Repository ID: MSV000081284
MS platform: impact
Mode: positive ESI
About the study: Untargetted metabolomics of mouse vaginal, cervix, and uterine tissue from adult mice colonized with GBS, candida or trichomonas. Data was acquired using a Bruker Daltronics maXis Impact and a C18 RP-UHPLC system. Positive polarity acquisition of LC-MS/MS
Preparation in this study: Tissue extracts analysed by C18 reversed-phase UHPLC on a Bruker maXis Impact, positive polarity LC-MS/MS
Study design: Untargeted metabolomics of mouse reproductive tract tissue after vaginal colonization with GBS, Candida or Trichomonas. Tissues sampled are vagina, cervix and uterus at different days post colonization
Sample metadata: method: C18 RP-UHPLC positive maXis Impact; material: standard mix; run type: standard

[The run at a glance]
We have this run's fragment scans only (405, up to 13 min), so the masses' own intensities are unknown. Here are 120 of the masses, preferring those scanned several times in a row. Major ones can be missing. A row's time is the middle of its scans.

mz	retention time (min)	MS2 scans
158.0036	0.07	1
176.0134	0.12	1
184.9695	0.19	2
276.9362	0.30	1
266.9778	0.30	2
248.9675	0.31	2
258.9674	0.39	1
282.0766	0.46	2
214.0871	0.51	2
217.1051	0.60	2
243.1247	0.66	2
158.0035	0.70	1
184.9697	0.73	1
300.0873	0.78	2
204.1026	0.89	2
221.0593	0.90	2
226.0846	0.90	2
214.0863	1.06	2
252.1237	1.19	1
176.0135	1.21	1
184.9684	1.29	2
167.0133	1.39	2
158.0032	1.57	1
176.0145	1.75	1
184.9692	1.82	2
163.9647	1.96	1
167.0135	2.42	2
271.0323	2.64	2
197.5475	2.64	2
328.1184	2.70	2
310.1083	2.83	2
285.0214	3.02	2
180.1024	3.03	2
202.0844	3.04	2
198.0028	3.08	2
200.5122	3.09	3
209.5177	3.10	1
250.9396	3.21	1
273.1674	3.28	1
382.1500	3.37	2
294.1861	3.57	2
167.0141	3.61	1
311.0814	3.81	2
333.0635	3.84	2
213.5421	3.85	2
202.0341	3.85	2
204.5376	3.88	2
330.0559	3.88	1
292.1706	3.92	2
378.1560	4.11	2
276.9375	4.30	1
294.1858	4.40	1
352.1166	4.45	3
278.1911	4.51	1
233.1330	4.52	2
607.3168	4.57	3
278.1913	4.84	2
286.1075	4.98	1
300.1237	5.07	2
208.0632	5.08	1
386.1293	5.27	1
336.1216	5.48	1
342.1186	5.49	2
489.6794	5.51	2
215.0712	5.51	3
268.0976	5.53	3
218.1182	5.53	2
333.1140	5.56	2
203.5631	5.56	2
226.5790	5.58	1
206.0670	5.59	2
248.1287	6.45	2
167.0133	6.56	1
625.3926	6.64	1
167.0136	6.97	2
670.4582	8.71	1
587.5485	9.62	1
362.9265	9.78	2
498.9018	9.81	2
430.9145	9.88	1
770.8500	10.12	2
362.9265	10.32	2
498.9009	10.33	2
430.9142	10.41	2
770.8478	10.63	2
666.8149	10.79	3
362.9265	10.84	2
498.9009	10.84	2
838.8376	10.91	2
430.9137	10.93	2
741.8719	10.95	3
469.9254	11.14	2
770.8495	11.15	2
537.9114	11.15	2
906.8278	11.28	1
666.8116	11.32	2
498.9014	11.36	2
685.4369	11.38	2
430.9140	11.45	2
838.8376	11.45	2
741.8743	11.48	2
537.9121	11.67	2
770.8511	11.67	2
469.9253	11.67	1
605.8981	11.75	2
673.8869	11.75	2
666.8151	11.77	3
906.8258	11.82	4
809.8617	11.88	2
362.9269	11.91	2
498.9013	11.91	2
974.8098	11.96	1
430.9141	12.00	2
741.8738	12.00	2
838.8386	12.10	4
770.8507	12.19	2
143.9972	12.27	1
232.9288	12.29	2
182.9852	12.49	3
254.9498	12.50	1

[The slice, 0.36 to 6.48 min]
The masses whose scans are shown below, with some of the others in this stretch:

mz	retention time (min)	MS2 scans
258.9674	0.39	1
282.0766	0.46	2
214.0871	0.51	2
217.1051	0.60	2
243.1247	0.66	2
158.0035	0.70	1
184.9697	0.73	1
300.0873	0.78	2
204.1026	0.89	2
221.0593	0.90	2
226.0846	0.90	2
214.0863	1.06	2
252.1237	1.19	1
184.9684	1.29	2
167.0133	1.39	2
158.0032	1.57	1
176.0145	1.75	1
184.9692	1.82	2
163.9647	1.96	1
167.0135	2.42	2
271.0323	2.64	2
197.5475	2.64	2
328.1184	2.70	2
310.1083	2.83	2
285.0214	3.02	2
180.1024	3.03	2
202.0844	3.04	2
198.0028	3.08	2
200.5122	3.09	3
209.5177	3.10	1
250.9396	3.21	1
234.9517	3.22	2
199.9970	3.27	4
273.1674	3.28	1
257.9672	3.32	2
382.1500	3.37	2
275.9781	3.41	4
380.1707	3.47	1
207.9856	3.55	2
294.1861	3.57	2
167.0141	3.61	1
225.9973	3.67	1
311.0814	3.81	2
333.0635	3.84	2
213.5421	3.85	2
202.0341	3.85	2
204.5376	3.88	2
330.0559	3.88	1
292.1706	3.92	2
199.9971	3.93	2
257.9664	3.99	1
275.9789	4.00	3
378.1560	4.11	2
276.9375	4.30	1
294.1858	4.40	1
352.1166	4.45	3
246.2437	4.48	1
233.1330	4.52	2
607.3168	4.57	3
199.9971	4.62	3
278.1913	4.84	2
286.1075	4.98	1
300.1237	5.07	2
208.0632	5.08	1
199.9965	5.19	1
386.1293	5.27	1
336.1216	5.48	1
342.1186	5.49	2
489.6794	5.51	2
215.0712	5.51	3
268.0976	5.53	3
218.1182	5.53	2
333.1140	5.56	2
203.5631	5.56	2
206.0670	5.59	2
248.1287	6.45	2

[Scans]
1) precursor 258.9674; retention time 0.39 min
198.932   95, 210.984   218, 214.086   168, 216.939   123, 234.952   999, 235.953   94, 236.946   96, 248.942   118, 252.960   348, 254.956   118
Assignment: Likely inorganic or metal-containing ion. Estimated probability 0.80.

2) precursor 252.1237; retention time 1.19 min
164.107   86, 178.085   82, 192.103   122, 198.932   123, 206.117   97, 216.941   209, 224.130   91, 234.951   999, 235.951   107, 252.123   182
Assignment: Best ion formula, uncertain: C13H18NO4+. This spectrum alone may not be enough to confirm it. Some main peaks are unassigned, so the spectrum may be mixed.

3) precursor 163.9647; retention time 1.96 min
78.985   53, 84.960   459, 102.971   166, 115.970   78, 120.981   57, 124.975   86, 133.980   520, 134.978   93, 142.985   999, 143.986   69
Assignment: Likely inorganic or metal-containing ion. Estimated probability 0.80.

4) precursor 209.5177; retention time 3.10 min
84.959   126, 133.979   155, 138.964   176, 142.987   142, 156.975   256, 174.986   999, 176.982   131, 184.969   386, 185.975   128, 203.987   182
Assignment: Likely inorganic or metal-containing ion. Estimated probability 0.80.

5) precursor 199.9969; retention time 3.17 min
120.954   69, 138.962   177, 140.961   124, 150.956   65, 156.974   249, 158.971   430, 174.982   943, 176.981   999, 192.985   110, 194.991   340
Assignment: Likely inorganic or metal-containing ion. Estimated probability 0.80.

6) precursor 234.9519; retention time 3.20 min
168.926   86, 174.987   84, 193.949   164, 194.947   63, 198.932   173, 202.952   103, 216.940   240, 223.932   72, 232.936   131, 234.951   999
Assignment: Likely inorganic or metal-containing ion. Estimated probability 0.80.

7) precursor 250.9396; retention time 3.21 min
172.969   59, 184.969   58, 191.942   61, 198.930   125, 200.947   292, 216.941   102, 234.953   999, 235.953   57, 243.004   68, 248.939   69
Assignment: Likely inorganic or metal-containing ion. Estimated probability 0.80.

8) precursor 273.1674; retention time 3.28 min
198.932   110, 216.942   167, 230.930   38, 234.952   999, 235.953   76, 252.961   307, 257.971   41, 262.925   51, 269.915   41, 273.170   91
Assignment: Likely inorganic or metal-containing ion. Estimated probability 0.80.

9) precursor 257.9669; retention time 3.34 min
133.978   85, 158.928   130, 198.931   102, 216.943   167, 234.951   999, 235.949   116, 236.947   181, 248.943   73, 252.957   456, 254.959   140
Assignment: Likely inorganic or metal-containing ion. Estimated probability 0.80.

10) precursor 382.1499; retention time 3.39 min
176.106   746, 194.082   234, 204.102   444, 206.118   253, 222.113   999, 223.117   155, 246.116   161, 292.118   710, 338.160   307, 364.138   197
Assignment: Likely formula C18H23NO8 ([M+H]+, ion C18H24NO8+). Estimated probability 0.85.
Assigned peaks: 364.138 = C18H22NO7+ (loss of H2O); 338.160 = C17H24NO6+ (loss of CO2); 292.118 = C15H18NO5+ (loss of C3H6O3); 222.113 = C12H16NO3+; 206.118 = C12H16NO2+; 204.102 = C12H14NO2+; 194.082 = C10H12NO3+; 176.106 = C11H14NO+

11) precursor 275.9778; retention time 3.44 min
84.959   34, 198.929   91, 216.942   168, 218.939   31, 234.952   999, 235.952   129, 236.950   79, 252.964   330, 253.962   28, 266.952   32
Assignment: Likely inorganic or metal-containing ion. Estimated probability 0.80.

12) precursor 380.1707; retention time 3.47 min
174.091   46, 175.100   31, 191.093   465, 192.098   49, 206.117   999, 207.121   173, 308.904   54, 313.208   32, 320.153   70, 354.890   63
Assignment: Likely formula C19H25NO7 ([M+H]+, ion C19H26NO7+). Estimated probability 0.75.
Assigned peaks: 206.117 = C12H16NO2+; 191.093 = C11H13NO2+•; 174.091 = C11H12NO+

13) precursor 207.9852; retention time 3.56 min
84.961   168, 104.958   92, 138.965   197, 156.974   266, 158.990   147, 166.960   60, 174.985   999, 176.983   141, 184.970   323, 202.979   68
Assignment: Likely inorganic or metal-containing ion. Estimated probability 0.80.

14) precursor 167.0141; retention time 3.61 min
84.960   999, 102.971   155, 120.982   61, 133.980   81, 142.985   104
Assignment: Likely inorganic or metal-containing ion. Estimated probability 0.80.

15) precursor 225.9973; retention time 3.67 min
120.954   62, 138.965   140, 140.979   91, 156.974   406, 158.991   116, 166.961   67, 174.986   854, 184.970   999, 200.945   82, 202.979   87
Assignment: Likely inorganic or metal-containing ion. Estimated probability 0.80.

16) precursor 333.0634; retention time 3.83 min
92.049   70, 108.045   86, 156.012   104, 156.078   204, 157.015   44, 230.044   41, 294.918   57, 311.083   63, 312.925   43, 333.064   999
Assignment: Tentatively Sulfadimethoxine, COc1cc(NS(=O)(=O)c2ccc(N)cc2)nc(OC)n1 (C12H14N4O4S, [M+Na]+). Estimated probability 0.69.
Possible structures for C12H14N4O4S [M+Na]+ (probability): Sulfadimethoxine, COc1cc(NS(=O)(=O)c2ccc(N)cc2)nc(OC)n1 0.69; sulphamoprine, COc1cc(OC)nc(NS(=O)(=O)c2ccc(N)cc2)n1 0.05; Sulfadoxine, COc1ncnc(NS(=O)(=O)c2ccc(N)cc2)c1OC 0.04; none of these 0.22
Assigned peaks: 333.064 = precursor; 156.012 = C6H6NO2S+; 108.045 = C6H6NO+; 92.049 = C6H6N+

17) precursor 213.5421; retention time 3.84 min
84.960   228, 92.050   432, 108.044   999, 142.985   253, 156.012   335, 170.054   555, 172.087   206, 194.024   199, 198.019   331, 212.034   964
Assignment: Formula: undetermined. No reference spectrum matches.

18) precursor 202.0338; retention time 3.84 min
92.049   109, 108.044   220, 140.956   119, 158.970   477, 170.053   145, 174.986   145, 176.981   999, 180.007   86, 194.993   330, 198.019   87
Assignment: Likely inorganic or metal-containing ion. Estimated probability 0.80.

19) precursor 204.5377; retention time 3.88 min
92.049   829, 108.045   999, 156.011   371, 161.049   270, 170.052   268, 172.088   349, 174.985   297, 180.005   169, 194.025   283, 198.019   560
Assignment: Formula: undetermined. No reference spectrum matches.

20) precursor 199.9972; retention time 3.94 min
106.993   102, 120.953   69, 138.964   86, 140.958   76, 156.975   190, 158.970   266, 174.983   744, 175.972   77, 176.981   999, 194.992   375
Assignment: Likely inorganic or metal-containing ion. Estimated probability 0.80.

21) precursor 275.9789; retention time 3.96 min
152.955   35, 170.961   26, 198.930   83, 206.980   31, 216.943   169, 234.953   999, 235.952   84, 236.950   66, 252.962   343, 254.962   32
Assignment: Likely inorganic or metal-containing ion. Estimated probability 0.80.

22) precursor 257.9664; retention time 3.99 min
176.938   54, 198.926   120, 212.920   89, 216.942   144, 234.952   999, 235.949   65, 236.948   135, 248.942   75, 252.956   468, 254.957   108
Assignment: Likely inorganic or metal-containing ion. Estimated probability 0.80.

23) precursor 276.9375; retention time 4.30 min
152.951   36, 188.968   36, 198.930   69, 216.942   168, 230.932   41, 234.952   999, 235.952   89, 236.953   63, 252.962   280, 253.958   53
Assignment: Likely inorganic or metal-containing ion. Estimated probability 0.80.

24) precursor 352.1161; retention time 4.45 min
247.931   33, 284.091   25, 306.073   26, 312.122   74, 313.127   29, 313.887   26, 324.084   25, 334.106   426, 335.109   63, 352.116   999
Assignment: Likely formula C18H19NO5 ([M+Na]+, ion C18H19NNaO5+). Another ion of the same compound would help confirm this. Estimated probability 0.90.
Assigned peaks: 352.116 = precursor; 334.106 = C18H17NNaO4+ (loss of H2O); 324.084 = C16H15NNaO5+ (loss of C2H4); 306.073 = C16H13NNaO4+ (loss of C2H6O)

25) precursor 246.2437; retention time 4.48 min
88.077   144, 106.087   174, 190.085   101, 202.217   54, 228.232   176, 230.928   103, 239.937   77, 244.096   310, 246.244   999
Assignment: The ion is C14H32NO2+. This scan alone may not settle the call.

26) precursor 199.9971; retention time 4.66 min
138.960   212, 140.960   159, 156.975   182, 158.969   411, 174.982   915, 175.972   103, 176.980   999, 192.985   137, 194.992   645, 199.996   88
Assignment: Likely inorganic or metal-containing ion. Estimated probability 0.80.

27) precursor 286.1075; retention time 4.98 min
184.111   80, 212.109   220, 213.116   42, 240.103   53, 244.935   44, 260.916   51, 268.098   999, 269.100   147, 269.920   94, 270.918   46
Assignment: Likely Coumarin 343, O=C(O)c1cc2cc3c4c(c2oc1=O)CCCN4CCC3 (C16H15NO4, [M+H]+). Estimated probability 0.82.
Possible structures for C16H15NO4 [M+H]+ (probability): Coumarin 343, O=C(O)c1cc2cc3c4c(c2oc1=O)CCCN4CCC3 0.82; none of these 0.18
Assigned peaks: 268.098 = C16H14NO3+ (loss of H2O); 240.103 = C15H14NO2+ (loss of CH2O2)

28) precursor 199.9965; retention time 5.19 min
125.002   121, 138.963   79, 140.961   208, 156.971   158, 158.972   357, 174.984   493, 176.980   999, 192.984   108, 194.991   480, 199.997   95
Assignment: Likely inorganic or metal-containing ion. Estimated probability 0.80.

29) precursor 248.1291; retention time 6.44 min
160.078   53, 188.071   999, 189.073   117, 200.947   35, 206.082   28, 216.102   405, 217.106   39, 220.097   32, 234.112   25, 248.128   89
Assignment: Likely formula C14H17NO3 ([M+H]+, ion C14H18NO3+). Estimated probability 0.88.
Assigned peaks: 248.128 = precursor; 216.102 = C13H14NO2+ (loss of CH4O); 188.071 = C11H10NO2+ (loss of C3H8O)

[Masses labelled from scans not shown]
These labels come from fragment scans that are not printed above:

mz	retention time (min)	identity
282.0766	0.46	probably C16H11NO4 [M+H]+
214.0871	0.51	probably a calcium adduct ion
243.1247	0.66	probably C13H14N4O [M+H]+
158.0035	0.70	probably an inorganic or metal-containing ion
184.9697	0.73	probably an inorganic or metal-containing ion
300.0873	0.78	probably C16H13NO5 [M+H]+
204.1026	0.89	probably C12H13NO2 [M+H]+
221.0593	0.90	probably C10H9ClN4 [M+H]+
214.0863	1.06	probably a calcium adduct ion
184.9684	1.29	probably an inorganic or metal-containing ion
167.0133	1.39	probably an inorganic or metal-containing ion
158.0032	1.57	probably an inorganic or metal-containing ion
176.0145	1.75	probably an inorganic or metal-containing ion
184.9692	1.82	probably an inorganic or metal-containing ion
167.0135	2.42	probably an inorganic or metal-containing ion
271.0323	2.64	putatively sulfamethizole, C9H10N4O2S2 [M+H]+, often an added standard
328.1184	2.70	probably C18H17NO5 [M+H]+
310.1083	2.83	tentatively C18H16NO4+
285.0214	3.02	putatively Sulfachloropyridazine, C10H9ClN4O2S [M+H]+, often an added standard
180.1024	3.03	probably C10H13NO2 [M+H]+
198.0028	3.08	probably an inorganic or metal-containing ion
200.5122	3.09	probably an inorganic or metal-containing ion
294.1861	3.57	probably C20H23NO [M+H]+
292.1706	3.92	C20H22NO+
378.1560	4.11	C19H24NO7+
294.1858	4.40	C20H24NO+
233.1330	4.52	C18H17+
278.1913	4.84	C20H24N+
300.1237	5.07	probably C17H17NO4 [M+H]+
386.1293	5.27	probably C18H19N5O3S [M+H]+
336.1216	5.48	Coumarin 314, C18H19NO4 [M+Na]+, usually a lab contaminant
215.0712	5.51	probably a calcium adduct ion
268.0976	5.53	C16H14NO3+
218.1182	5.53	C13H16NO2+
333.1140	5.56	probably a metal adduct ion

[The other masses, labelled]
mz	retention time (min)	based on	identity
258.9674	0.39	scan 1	probably an inorganic or metal-containing ion
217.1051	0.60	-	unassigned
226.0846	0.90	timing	probably [M+Na]+ of the molecule that gives 204.1026 (C12H13NO2)
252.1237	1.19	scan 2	tentatively C13H18NO4+ (the spectrum may be mixed)
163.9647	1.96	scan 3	probably an inorganic or metal-containing ion
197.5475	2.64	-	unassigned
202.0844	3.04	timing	probably [M+Na]+ of the molecule that gives 180.1024 (C10H13NO2)
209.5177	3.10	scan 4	probably an inorganic or metal-containing ion
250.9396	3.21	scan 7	probably an inorganic or metal-containing ion
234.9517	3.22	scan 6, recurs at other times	probably an inorganic or metal-containing ion (perhaps background, or a peak's tail)
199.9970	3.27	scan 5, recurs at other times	probably an inorganic or metal-containing ion (perhaps background, or a peak's tail)
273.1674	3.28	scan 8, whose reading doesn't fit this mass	unassigned
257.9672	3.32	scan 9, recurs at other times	probably an inorganic or metal-containing ion (perhaps background, or a peak's tail)
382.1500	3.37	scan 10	probably C18H23NO8 [M+H]+
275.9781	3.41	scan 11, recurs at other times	probably an inorganic or metal-containing ion (perhaps background, or a peak's tail)
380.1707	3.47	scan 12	probably C19H25NO7 [M+H]+
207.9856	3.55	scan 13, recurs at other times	probably an inorganic or metal-containing ion (perhaps background, or a peak's tail)
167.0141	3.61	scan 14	probably an inorganic or metal-containing ion
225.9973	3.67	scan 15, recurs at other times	probably an inorganic or metal-containing ion (perhaps background, or a peak's tail)
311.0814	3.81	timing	probably [M+H]+ of the molecule that gives 333.0635 (tentatively Sulfadimethoxine), often an added standard
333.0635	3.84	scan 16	tentatively Sulfadimethoxine, C12H14N4O4S [M+Na]+, often an added standard
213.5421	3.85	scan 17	unassigned
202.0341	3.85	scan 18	probably an inorganic or metal-containing ion
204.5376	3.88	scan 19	unassigned
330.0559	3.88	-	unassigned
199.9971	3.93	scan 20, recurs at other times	probably an inorganic or metal-containing ion (perhaps background, or a peak's tail)
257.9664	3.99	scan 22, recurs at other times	probably an inorganic or metal-containing ion (perhaps background, or a peak's tail)
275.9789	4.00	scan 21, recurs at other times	probably an inorganic or metal-containing ion (perhaps background, or a peak's tail)
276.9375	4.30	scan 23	probably an inorganic or metal-containing ion
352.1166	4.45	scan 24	probably C18H19NO5 [M+Na]+
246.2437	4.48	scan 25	probably C14H32NO2+
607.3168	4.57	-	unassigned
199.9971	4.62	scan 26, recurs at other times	probably an inorganic or metal-containing ion (perhaps background, or a peak's tail)
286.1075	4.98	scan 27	likely Coumarin 343, C16H15NO4 [M+H]+, usually a lab contaminant
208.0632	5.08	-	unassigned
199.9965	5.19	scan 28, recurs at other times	probably an inorganic or metal-containing ion (perhaps background, or a peak's tail)
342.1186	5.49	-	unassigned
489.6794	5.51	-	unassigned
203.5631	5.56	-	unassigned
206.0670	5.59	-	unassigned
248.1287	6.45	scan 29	probably C14H17NO3 [M+H]+

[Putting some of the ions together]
- At 0.89 min, 2 masses probably come from one molecule, C12H13NO2: 204.1026 [M+H]+ and 226.0846 [M+Na]+.
- At 3.03 min, 2 masses probably come from one molecule, C10H13NO2: 180.1024 [M+H]+ and 202.0844 [M+Na]+.
- At 3.84 min, 2 masses probably come from one molecule, tentatively Sulfadimethoxine (C12H14N4O4S), often an added standard: 333.0635 [M+Na]+ and 311.0814 [M+H]+.